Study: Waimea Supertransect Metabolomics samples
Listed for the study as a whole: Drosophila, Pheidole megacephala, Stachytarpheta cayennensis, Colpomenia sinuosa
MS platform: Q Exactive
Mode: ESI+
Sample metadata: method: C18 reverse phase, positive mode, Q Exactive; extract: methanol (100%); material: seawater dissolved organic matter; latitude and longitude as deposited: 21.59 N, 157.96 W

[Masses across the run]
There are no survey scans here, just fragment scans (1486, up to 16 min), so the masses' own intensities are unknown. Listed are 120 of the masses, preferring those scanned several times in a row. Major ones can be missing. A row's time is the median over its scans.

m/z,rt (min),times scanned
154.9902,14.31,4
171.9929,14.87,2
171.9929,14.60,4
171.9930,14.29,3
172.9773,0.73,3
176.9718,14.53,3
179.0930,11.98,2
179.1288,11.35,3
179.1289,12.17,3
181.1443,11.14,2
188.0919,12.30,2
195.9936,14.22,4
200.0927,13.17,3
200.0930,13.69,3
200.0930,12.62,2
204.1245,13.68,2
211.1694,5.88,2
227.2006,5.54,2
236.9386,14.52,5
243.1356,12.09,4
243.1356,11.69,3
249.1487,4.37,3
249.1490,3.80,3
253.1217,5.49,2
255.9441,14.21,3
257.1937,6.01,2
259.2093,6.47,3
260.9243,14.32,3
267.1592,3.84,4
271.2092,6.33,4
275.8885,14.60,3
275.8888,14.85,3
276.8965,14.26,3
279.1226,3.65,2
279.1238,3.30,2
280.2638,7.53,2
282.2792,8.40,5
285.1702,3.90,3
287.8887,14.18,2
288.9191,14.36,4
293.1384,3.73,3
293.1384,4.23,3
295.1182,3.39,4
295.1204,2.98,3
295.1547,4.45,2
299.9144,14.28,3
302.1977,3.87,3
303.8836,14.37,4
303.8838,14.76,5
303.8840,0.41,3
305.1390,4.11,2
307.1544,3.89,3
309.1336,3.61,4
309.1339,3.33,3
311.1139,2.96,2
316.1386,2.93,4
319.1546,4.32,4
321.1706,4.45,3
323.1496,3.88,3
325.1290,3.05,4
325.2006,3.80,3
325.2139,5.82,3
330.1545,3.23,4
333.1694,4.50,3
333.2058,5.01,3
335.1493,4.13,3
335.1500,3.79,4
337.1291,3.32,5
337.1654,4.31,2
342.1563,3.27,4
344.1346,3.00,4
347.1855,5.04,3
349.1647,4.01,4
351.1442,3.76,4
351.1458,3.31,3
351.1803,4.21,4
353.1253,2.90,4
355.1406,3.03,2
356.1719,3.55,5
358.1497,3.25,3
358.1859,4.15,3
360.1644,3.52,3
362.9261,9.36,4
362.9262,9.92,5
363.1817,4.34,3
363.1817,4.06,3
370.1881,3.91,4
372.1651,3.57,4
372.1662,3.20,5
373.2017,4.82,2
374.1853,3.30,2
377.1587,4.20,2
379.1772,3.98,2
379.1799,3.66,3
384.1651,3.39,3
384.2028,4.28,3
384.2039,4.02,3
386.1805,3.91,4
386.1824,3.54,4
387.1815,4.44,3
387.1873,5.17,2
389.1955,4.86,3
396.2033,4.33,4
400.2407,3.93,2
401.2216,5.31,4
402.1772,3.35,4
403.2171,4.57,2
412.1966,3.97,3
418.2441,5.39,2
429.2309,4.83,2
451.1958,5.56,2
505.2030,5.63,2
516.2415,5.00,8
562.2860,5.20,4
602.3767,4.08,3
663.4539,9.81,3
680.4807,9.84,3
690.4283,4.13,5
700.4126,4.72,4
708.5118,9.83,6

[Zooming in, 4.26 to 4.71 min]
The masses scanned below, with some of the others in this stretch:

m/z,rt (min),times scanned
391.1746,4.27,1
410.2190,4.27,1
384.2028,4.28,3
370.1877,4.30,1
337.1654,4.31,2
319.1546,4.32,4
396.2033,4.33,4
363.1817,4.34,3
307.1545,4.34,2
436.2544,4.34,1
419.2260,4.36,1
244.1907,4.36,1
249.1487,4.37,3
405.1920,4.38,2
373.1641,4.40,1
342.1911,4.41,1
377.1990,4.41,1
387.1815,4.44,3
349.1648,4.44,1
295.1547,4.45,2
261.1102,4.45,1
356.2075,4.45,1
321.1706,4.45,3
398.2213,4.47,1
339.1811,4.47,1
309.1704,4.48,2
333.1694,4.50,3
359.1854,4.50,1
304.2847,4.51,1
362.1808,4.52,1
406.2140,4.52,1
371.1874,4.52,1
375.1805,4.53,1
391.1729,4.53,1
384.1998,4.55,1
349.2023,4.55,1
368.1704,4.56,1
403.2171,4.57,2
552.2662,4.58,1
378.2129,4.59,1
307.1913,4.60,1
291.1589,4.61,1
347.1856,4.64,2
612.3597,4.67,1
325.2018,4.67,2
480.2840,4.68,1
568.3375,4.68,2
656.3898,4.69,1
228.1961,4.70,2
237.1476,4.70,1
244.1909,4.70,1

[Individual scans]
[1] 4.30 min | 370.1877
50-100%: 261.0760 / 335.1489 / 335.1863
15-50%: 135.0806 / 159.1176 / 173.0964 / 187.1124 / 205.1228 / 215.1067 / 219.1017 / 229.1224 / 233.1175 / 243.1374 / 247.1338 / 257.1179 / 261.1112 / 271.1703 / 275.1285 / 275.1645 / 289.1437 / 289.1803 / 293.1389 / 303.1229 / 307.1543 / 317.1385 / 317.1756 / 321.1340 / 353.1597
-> Likely formula C18H24O7 ([M+NH4]+, ion C18H28NO7+). (p = 0.93).
Fragment ions: 353.1597 C18H25O7+ (NH3 lost) | 335.1489 C18H23O6+ (H2O + NH3 lost) | 321.1340 C17H21O6+ | 317.1385 C18H21O5+ (2 H2O + NH3 lost) | 307.1543 C17H23O5+ (CH5NO2 lost) | 303.1229 C17H19O5+ | 293.1389 C16H21O5+ (C2H7NO2 lost) | 289.1437 C17H21O4+ | 275.1645 C17H23O3+ (CH5NO4 lost) | 275.1285 C16H19O4+ | 257.1179 C16H17O3+ | 247.1338 C15H19O3+ | 233.1175 C14H17O3+ | 229.1224 C15H17O2+ | 219.1017 C13H15O3+ | 205.1228 C13H17O2+ | 187.1124 C13H15O+ | 173.0964 C12H13O+ | 159.1176 C12H15+ | 135.0806 C9H11O+

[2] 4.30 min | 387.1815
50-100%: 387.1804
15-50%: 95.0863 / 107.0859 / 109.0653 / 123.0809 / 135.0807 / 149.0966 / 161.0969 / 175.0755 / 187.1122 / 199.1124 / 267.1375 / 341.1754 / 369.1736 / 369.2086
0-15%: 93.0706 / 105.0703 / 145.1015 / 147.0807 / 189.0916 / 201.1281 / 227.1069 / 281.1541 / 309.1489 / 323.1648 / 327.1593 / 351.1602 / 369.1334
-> Best ion formula, uncertain: C22H27O6+. (p = 0.82).
Fragment ions: 387.1804 precursor | 351.1602 C22H23O4+ (2 H2O lost) | 341.1754 C21H25O4+ (CH2O2 lost) | 327.1593 C20H23O4+ (C2H4O2 lost) | 323.1648 C21H23O3+ (CH2O2 + H2O lost) | 309.1489 C20H21O3+ (C2H6O3 lost) | 281.1541 C19H21O2+ | 227.1069 C15H15O2+ | 201.1281 C14H17O+ | 199.1124 C14H15O+ | 189.0916 C12H13O2+ | 187.1122 C13H15O+ | 175.0755 C11H11O2+ | 161.0969 C11H13O+ | 149.0966 C10H13O+ | 147.0807 C10H11O+ | 145.1015 C11H13+ | 135.0807 C9H11O+ | 123.0809 C8H11O+ | 109.0653 C7H9O+ | 107.0859 C8H11+ | 105.0703 C8H9+ | 95.0863 C7H11+ | 93.0706 C7H9+

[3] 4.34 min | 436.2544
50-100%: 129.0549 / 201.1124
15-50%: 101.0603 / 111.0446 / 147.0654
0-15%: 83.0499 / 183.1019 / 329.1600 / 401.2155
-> Likely (AA-BD)2 linear, O=C(O)CCCCC(=O)OCCCCOC(=O)CCCCC(=O)OCCCCO (C20H34O9, [M+NH4]+). (p = 0.82).
Ranked candidates for C20H34O9 [M+NH4]+: 0.82 (AA-BD)2 linear, O=C(O)CCCCC(=O)OCCCCOC(=O)CCCCC(=O)OCCCCO | 0.18 none of these
Fragment ions: 201.1124 C10H17O4+ | 183.1019 C10H15O3+ | 147.0654 C6H11O4+ | 129.0549 C6H9O3+ | 111.0446 C6H7O2+ | 101.0603 C5H9O2+ | 83.0499 C5H7O+

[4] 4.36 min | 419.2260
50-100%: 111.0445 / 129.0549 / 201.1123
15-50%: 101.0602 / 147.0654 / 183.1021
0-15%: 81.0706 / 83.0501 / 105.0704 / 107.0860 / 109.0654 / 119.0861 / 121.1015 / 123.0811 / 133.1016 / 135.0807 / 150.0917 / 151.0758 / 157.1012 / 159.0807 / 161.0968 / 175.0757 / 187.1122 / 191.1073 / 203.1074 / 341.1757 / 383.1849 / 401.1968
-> [M+H]+ of C20H34O9; best candidate, uncertain: (AA-BD)2 linear, O=C(O)CCCCC(=O)OCCCCOC(=O)CCCCC(=O)OCCCCO. (p = 0.58).
Ranked candidates for C20H34O9 [M+H]+: 0.58 (AA-BD)2 linear, O=C(O)CCCCC(=O)OCCCCOC(=O)CCCCC(=O)OCCCCO | 0.42 none of these
Fragment ions: 203.1074 C13H15O2+ | 201.1123 C10H17O4+ | 191.1073 C12H15O2+ | 187.1122 C13H15O+ | 183.1021 C10H15O3+ | 175.0757 C11H11O2+ | 161.0968 C11H13O+ | 159.0807 C11H11O+ | 157.1012 C12H13+ | 151.0758 C9H11O2+ | 147.0654 C6H11O4+ | 135.0807 C9H11O+ | 133.1016 C10H13+ | 129.0549 C6H9O3+ | 123.0811 C8H11O+ | 121.1015 C9H13+ | 119.0861 C9H11+ | 111.0445 C6H7O2+ | 109.0654 C7H9O+ | 107.0860 C8H11+ | 105.0704 C8H9+ | 101.0602 C5H9O2+ | 83.0501 C5H7O+ | 81.0706 C6H9+

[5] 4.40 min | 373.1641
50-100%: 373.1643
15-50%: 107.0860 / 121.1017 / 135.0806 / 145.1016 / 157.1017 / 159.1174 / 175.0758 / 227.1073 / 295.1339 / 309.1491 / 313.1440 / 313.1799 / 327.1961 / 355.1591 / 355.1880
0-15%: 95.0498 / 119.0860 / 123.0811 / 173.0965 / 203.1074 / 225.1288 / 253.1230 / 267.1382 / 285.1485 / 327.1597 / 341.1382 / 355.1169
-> Best ion formula, uncertain: C21H25O6+. (p = 0.84).
Fragment ions: 373.1643 precursor | 341.1382 C20H21O5+ (CH4O lost) | 327.1597 C20H23O4+ (CH2O2 lost) | 313.1440 C19H21O4+ (C2H4O2 lost) | 309.1491 C20H21O3+ (CH2O2 + H2O lost) | 295.1339 C19H19O3+ (C2H6O3 lost) | 285.1485 C18H21O3+ (C3H4O3 lost) | 267.1382 C18H19O2+ | 253.1230 C17H17O2+ | 227.1073 C15H15O2+ | 225.1288 C16H17O+ | 203.1074 C13H15O2+ | 175.0758 C11H11O2+ | 173.0965 C12H13O+ | 159.1174 C12H15+ | 157.1017 C12H13+ | 145.1016 C11H13+ | 135.0806 C9H11O+ | 123.0811 C8H11O+ | 121.1017 C9H13+ | 119.0860 C9H11+ | 107.0860 C8H11+ | 95.0498 C6H7O+

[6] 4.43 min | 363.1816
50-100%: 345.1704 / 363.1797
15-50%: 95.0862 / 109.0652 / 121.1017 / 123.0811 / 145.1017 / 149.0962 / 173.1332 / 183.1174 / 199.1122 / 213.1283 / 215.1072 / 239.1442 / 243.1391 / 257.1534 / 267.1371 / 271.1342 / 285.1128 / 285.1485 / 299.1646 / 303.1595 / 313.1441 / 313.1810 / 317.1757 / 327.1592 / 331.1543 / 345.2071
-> Likely formula C20H26O6 ([M+H]+, ion C20H27O6+). (p = 0.84).
Fragment ions: 363.1797 precursor | 345.1704 C20H25O5+ (H2O lost) | 331.1543 C19H23O5+ (CH4O lost) | 327.1592 C20H23O4+ (2 H2O lost) | 317.1757 C19H25O4+ (CH2O2 lost) | 313.1441 C19H21O4+ | 303.1595 C18H23O4+ (C2H4O2 lost) | 299.1646 C19H23O3+ (CH2O2 + H2O lost) | 285.1485 C18H21O3+ (C2H6O3 lost) | 285.1128 C17H17O4+ | 271.1342 C17H19O3+ (C3H8O3 lost) | 257.1534 C17H21O2+ | 243.1391 C16H19O2+ | 239.1442 C17H19O+ | 215.1072 C14H15O2+ | 213.1283 C15H17O+ | 199.1122 C14H15O+ | 183.1174 C14H15+ | 173.1332 C13H17+ | 149.0962 C10H13O+ | 145.1017 C11H13+ | 123.0811 C8H11O+ | 121.1017 C9H13+ | 109.0652 C7H9O+ | 95.0862 C7H11+

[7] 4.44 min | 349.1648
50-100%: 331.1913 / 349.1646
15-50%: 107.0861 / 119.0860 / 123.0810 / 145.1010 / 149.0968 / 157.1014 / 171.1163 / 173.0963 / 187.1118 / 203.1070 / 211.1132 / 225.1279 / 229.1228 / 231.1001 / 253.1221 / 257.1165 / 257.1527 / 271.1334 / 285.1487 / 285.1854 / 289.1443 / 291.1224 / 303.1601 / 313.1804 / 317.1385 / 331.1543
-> The ion is C19H25O6+. (p = 1.00).
Fragment ions: 349.1646 precursor | 331.1543 C19H23O5+ (H2O lost) | 317.1385 C18H21O5+ (CH4O lost) | 303.1601 C18H23O4+ (CH2O2 lost) | 291.1224 C16H19O5+ (C3H6O lost) | 289.1443 C17H21O4+ (C2H4O2 lost) | 285.1487 C18H21O3+ (CH2O2 + H2O lost) | 271.1334 C17H19O3+ (C2H6O3 lost) | 253.1221 C17H17O2+ | 229.1228 C15H17O2+ | 225.1279 C16H17O+ | 211.1132 C15H15O+ | 203.1070 C13H15O2+ | 187.1118 C13H15O+ | 173.0963 C12H13O+ | 157.1014 C12H13+ | 149.0968 C10H13O+ | 145.1010 C11H13+ | 123.0810 C8H11O+ | 119.0860 C9H11+ | 107.0861 C8H11+

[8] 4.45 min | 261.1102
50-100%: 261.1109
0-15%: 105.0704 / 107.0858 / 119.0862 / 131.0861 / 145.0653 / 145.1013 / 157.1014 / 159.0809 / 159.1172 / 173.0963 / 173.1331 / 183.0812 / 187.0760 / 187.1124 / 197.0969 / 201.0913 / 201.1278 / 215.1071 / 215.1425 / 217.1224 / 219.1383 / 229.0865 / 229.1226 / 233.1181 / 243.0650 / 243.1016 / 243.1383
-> Best ion formula, uncertain: C13H18NaO4+. (p = 0.60).
Fragment ions: 261.1109 precursor | 201.0913 C13H13O2+ | 187.1124 C13H15O+ | 187.0760 C12H11O2+ | 183.0812 C13H11O+ | 173.0963 C12H13O+ | 159.1172 C12H15+ | 159.0809 C11H11O+ | 157.1014 C12H13+ | 145.1013 C11H13+ | 145.0653 C10H9O+ | 131.0861 C10H11+ | 119.0862 C9H11+ | 107.0858 C8H11+ | 105.0704 C8H9+

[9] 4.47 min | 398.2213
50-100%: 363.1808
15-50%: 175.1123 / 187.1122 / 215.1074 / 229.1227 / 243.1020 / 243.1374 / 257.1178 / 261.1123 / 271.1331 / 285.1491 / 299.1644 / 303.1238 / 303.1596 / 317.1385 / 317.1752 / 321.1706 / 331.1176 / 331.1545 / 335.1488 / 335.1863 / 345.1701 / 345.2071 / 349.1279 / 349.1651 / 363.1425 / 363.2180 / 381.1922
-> Not annotated.

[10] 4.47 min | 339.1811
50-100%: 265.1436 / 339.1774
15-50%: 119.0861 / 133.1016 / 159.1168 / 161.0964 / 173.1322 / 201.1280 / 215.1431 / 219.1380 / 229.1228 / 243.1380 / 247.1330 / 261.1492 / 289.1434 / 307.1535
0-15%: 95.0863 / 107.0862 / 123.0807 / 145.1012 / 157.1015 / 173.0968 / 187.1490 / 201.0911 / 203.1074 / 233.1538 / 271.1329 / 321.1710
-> Neutral losses: H2O to 321.1710. By mass alone: 159.1168 C12H15+, 157.1015 C12H13+, 145.1012 C11H13+, 133.1016 C10H13+, 119.0861 C9H11+, 107.0862 C8H11+, 95.0863 C7H11+.

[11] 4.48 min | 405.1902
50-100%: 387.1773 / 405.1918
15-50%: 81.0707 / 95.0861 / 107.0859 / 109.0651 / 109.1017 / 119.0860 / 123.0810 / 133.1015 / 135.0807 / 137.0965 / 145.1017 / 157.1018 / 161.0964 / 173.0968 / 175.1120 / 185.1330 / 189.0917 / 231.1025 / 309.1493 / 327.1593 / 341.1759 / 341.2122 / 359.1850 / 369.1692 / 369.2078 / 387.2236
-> Likely formula C22H28O7 ([M+H]+, ion C22H29O7+). (p = 0.78).
Fragment ions: 405.1918 precursor | 359.1850 C21H27O5+ (CH2O2 lost) | 341.1759 C21H25O4+ (CH2O2 + H2O lost) | 327.1593 C20H23O4+ (C2H6O3 lost) | 309.1493 C20H21O3+ | 231.1025 C14H15O3+ | 189.0917 C12H13O2+ | 185.1330 C14H17+ | 175.1120 C12H15O+ | 173.0968 C12H13O+ | 161.0964 C11H13O+ | 157.1018 C12H13+ | 145.1017 C11H13+ | 137.0965 C9H13O+ | 135.0807 C9H11O+ | 133.1015 C10H13+ | 123.0810 C8H11O+ | 119.0860 C9H11+ | 109.1017 C8H13+ | 109.0651 C7H9O+ | 107.0859 C8H11+ | 95.0861 C7H11+ | 81.0707 C6H9+

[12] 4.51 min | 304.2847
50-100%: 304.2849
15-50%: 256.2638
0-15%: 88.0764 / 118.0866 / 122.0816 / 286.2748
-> [M+H]+ of C17H37NO3; a weak lead is N,N-bis(2-hydroxyethyl)tridecan-1-amine oxide, CCCCCCCCCCCCC[N+]([O-])(CCO)CCO or something close to it. (p = 0.67).
Fragment ions: 304.2849 precursor | 286.2748 C17H36NO2+ (H2O lost) | 256.2638 C16H34NO+ (CH4O2 lost) | 122.0816 C4H12NO3+ | 118.0866 C5H12NO2+ | 88.0764 C4H10NO+

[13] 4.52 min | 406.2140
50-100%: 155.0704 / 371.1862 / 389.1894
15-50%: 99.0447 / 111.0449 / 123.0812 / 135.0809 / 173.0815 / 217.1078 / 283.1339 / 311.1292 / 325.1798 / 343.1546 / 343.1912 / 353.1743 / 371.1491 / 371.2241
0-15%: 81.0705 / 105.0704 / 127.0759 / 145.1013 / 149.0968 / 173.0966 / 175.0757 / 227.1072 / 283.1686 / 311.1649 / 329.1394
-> Neutral losses: NH3 to 389.1894. By mass alone: 149.0968 C10H13O+, 145.1013 C11H13+, 127.0759 C7H11O2+, 123.0812 C8H11O+, 111.0449 C6H7O2+, 105.0704 C8H9+, 99.0447 C5H7O2+, 81.0705 C6H9+.

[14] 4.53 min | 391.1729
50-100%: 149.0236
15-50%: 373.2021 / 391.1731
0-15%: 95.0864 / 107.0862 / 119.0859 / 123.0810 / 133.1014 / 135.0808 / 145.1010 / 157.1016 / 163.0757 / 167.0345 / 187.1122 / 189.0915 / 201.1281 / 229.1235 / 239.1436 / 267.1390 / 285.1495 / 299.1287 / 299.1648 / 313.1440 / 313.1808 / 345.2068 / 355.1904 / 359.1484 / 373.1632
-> Likely formula C21H26O7 ([M+H]+, ion C21H27O7+). (p = 0.75).
Fragment ions: 391.1731 precursor | 313.1808 C20H25O3+ (CH2O4 lost) | 313.1440 C19H21O4+ (C2H6O3 lost) | 299.1648 C19H23O3+ (C2H4O4 lost) | 299.1287 C18H19O4+ (C3H8O3 lost) | 285.1495 C18H21O3+ | 267.1390 C18H19O2+ | 239.1436 C17H19O+ | 229.1235 C15H17O2+ | 201.1281 C14H17O+ | 189.0915 C12H13O2+ | 187.1122 C13H15O+ | 167.0345 C8H7O4+ | 163.0757 C10H11O2+ | 157.1016 C12H13+ | 149.0236 C8H5O3+ | 145.1010 C11H13+ | 135.0808 C9H11O+ | 133.1014 C10H13+ | 123.0810 C8H11O+ | 119.0859 C9H11+ | 107.0862 C8H11+ | 95.0864 C7H11+

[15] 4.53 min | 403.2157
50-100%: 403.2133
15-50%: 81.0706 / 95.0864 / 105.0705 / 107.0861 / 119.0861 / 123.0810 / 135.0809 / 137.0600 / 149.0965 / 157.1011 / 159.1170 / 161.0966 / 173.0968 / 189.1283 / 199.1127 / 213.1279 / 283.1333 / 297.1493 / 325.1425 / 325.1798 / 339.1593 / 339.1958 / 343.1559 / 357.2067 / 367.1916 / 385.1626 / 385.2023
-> Best ion formula, uncertain: C19H32NO8+. The selected precursor is its M+1 isotope peak. (p = 0.72)

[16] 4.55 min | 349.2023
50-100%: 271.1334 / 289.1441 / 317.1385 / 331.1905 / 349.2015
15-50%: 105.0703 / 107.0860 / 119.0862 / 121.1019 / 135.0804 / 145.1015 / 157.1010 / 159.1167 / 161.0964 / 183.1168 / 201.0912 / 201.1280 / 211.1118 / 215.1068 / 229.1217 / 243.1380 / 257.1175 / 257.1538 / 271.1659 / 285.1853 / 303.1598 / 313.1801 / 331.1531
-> Likely formula C20H28O5 ([M+H]+, ion C20H29O5+). (p = 0.81).
Fragment ions: 349.2015 precursor | 331.1905 C20H27O4+ (H2O lost) | 313.1801 C20H25O3+ (2 H2O lost) | 303.1598 C18H23O4+ (C2H6O lost) | 289.1441 C17H21O4+ (C3H8O lost) | 285.1853 C19H25O2+ (CH2O2 + H2O lost) | 271.1334 C17H19O3+ | 257.1538 C17H21O2+ (C3H8O3 lost) | 243.1380 C16H19O2+ | 215.1068 C14H15O2+ | 201.1280 C14H17O+ | 201.0912 C13H13O2+ | 183.1168 C14H15+ | 161.0964 C11H13O+ | 159.1167 C12H15+ | 157.1010 C12H13+ | 145.1015 C11H13+ | 135.0804 C9H11O+ | 121.1019 C9H13+ | 119.0862 C9H11+ | 107.0860 C8H11+ | 105.0703 C8H9+

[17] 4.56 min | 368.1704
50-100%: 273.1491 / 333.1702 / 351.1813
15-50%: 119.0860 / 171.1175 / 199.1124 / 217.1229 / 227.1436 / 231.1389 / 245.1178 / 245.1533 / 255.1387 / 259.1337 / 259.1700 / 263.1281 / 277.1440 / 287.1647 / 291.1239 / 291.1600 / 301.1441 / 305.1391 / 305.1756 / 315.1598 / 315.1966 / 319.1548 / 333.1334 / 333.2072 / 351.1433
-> Best ion formula, uncertain: C18H26NO7+. (p = 0.61).
Fragment ions: 333.1334 C18H21O6+ (H2O + NH3 lost) | 305.1391 C17H21O5+ (CH5NO2 lost) | 291.1600 C17H23O4+ (CH3NO3 lost) | 291.1239 C16H19O5+ (C2H7NO2 lost) | 277.1440 C16H21O4+ (C2H5NO3 lost) | 273.1491 C17H21O3+ (CH5NO4 lost) | 263.1281 C15H19O4+ | 259.1700 C17H23O2+ | 259.1337 C16H19O3+ | 255.1387 C17H19O2+ | 245.1178 C15H17O3+ | 231.1389 C15H19O2+ | 227.1436 C16H19O+ | 217.1229 C14H17O2+ | 199.1124 C14H15O+ | 171.1175 C13H15+ | 119.0860 C9H11+

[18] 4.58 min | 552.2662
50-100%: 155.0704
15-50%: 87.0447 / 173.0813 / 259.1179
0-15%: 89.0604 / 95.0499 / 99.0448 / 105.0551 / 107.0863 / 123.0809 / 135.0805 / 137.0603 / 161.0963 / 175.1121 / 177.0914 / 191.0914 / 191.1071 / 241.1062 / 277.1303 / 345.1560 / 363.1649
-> Likely CC(O)CC(=O)OC(C)CC(=O)OC(C)CC(=O)OC(C)CC(=O)OC(C)CC(=O)OC(C)CC(=O)O (C24H38O13, [M+NH4]+). (p = 0.73).
Ranked candidates for C24H38O13 [M+NH4]+: 0.73 CC(O)CC(=O)OC(C)CC(=O)OC(C)CC(=O)OC(C)CC(=O)OC(C)CC(=O)OC(C)CC(=O)O | 0.27 none of these
Fragment ions: 363.1649 C16H27O9+ | 345.1560 C16H25O8+ | 277.1303 C12H21O7+ | 259.1179 C12H19O6+ | 191.1071 C12H15O2+ | 191.0914 C8H15O5+ | 177.0914 C11H13O2+ | 175.1121 C12H15O+ | 173.0813 C8H13O4+ | 161.0963 C11H13O+ | 155.0704 C8H11O3+ | 137.0603 C8H9O2+ | 135.0805 C9H11O+ | 123.0809 C8H11O+ | 107.0863 C8H11+ | 105.0551 C4H9O3+ | 99.0448 C5H7O2+ | 95.0499 C6H7O+ | 89.0604 C4H9O2+ | 87.0447 C4H7O2+

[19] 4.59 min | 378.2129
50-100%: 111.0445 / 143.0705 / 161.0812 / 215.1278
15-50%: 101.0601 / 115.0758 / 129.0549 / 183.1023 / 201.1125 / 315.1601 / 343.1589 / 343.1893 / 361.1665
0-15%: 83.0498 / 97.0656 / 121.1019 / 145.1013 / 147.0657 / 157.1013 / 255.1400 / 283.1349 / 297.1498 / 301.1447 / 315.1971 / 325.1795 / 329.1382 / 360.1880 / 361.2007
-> [M+NH4]+ of C17H28O8; a weak lead is 9-[2-(5-carboxypentanoyloxy)ethoxy]-9-oxononanoic acid, O=C(O)CCCCCCCC(=O)OCCOC(=O)CCCCC(=O)O or something close to it. (p = 0.50).
Fragment ions: 215.1278 C11H19O4+ | 201.1125 C10H17O4+ | 183.1023 C10H15O3+ | 161.0812 C7H13O4+ | 157.1013 C12H13+ | 147.0657 C6H11O4+ | 145.1013 C11H13+ | 143.0705 C7H11O3+ | 129.0549 C6H9O3+ | 121.1019 C9H13+ | 115.0758 C6H11O2+ | 111.0445 C6H7O2+ | 101.0601 C5H9O2+ | 97.0656 C6H9O+ | 83.0498 C5H7O+

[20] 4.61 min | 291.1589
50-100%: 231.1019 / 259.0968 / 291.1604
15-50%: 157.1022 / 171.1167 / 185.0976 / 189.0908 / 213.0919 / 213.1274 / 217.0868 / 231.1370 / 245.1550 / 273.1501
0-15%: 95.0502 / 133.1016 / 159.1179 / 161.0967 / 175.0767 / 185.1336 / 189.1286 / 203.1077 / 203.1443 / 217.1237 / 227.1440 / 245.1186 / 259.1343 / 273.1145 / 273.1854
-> The ion is C17H23O4+. (p = 1.00).
Fragment ions: 291.1604 precursor | 273.1501 C17H21O3+ (H2O lost) | 259.1343 C16H19O3+ (CH4O lost) | 245.1550 C16H21O2+ (CH2O2 lost) | 245.1186 C15H17O3+ (C2H6O lost) | 231.1019 C14H15O3+ (C3H8O lost) | 227.1440 C16H19O+ (CH2O2 + H2O lost) | 217.1237 C14H17O2+ (C3H6O2 lost) | 217.0868 C13H13O3+ (C4H10O lost) | 213.1274 C15H17O+ (C2H6O3 lost) | 213.0919 C14H13O2+ | 203.1443 C14H19O+ (C3H4O3 lost) | 203.1077 C13H15O2+ (C4H8O2 lost) | 189.1286 C13H17O+ | 185.1336 C14H17+ | 185.0976 C13H13O+ | 175.0767 C11H11O2+ | 171.1167 C13H15+ | 161.0967 C11H13O+ | 159.1179 C12H15+ | 157.1022 C12H13+ | 133.1016 C10H13+ | 95.0502 C6H7O+

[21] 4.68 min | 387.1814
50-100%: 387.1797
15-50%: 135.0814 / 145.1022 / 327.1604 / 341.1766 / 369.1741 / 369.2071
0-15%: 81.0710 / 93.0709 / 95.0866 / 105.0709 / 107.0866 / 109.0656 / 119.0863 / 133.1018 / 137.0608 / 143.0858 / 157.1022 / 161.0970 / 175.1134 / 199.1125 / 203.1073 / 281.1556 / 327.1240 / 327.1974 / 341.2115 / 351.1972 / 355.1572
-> Comes out with scan 11, and together they fit one molecule, C22H28O7, as [M+H]+ there and [M+H-H2O]+ here. The ion is then C22H27O6+.
Fragment ions: 387.1797 precursor | 355.1572 C21H23O5+ (CH4O lost) | 341.1766 C21H25O4+ (CH2O2 lost) | 327.1604 C20H23O4+ (C2H4O2 lost) | 327.1240 C19H19O5+ (C3H8O lost) | 281.1556 C19H21O2+ | 203.1073 C13H15O2+ | 199.1125 C14H15O+ | 175.1134 C12H15O+ | 161.0970 C11H13O+ | 157.1022 C12H13+ | 145.1022 C11H13+ | 143.0858 C11H11+ | 137.0608 C8H9O2+ | 135.0814 C9H11O+ | 133.1018 C10H13+ | 119.0863 C9H11+ | 109.0656 C7H9O+ | 107.0866 C8H11+ | 105.0709 C8H9+ | 95.0866 C7H11+ | 93.0709 C7H9+ | 81.0710 C6H9+

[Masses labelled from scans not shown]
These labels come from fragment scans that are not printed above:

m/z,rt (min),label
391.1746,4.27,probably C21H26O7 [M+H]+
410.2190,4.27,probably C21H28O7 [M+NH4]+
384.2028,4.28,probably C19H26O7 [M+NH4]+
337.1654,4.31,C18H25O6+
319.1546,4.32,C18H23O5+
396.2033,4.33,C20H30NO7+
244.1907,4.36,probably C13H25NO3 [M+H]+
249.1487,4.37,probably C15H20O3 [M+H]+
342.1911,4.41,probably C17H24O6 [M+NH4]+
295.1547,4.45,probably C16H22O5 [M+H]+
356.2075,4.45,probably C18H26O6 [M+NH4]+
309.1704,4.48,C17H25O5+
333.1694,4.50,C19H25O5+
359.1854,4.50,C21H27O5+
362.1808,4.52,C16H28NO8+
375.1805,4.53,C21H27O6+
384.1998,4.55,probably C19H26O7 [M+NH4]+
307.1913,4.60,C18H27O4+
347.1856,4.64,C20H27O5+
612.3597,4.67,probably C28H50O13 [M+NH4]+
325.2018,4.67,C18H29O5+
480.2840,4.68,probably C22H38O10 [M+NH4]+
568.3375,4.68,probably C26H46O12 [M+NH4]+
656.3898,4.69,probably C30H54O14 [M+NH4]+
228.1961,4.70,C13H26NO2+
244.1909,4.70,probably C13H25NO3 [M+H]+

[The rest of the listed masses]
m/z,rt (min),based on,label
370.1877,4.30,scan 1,probably C18H24O7 [M+NH4]+
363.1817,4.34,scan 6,probably C20H26O6 [M+H]+
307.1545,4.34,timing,probably [M+H-H2O]+ of the molecule that gives 342.1911 (C17H24O6)
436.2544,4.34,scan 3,"likely (AA-BD)2 linear, C20H34O9 [M+NH4]+, usually a lab contaminant"
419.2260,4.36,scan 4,"tentatively (AA-BD)2 linear, C20H34O9 [M+H]+, usually a lab contaminant"
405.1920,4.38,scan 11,probably C22H28O7 [M+H]+
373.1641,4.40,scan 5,tentatively C21H25O6+
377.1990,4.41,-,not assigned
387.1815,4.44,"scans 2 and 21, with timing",probably [M+H-H2O]+ of the molecule that gives 405.1920 (C22H28O7)
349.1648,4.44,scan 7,C19H25O6+
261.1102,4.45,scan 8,tentatively C13H18NaO4+
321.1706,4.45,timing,probably [M+H-H2O]+ of the molecule that gives 356.2075 (C18H26O6)
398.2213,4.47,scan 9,not assigned
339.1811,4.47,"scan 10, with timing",probably [M+H]+ of the molecule that gives 356.2075 (C18H26O6)
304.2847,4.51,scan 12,"tentatively N,N-bis(2-hydroxyethyl)tridecan-1-amine oxide or an isomer, C17H37NO3 [M+H]+, usually a lab contaminant"
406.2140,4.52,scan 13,not assigned
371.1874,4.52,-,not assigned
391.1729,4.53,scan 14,probably C21H26O7 [M+H]+
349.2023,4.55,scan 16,probably C20H28O5 [M+H]+
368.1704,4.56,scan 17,tentatively C18H26NO7+
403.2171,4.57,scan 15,perhaps an isotope peak of C19H32NO8+
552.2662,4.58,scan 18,"likely CC(O)CC(=O)OC(C)CC(=O)OC(C)CC(=O)OC(C)CC(=O)OC(C)CC(=O)OC(C)CC(=O)O, C24H38O13 [M+NH4]+, usually a lab contaminant"
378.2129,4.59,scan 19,"tentatively 9-[2-(5-carboxypentanoyloxy)ethoxy]-9-oxononanoic acid or an isomer, C17H28O8 [M+NH4]+, usually a lab contaminant"
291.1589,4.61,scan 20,C17H23O4+
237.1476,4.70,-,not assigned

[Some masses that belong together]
- At 4.38 min, 2 masses probably come from one molecule, C22H28O7: 405.1920 [M+H]+ and 387.1815 [M+H-H2O]+.
- At 4.41 min, 2 masses probably come from one molecule, C17H24O6: 342.1911 [M+NH4]+ and 307.1545 [M+H-H2O]+.
- At 4.45 min, 3 masses probably come from one molecule, C18H26O6: 356.2075 [M+NH4]+, 339.1811 [M+H]+ and 321.1706 [M+H-H2O]+.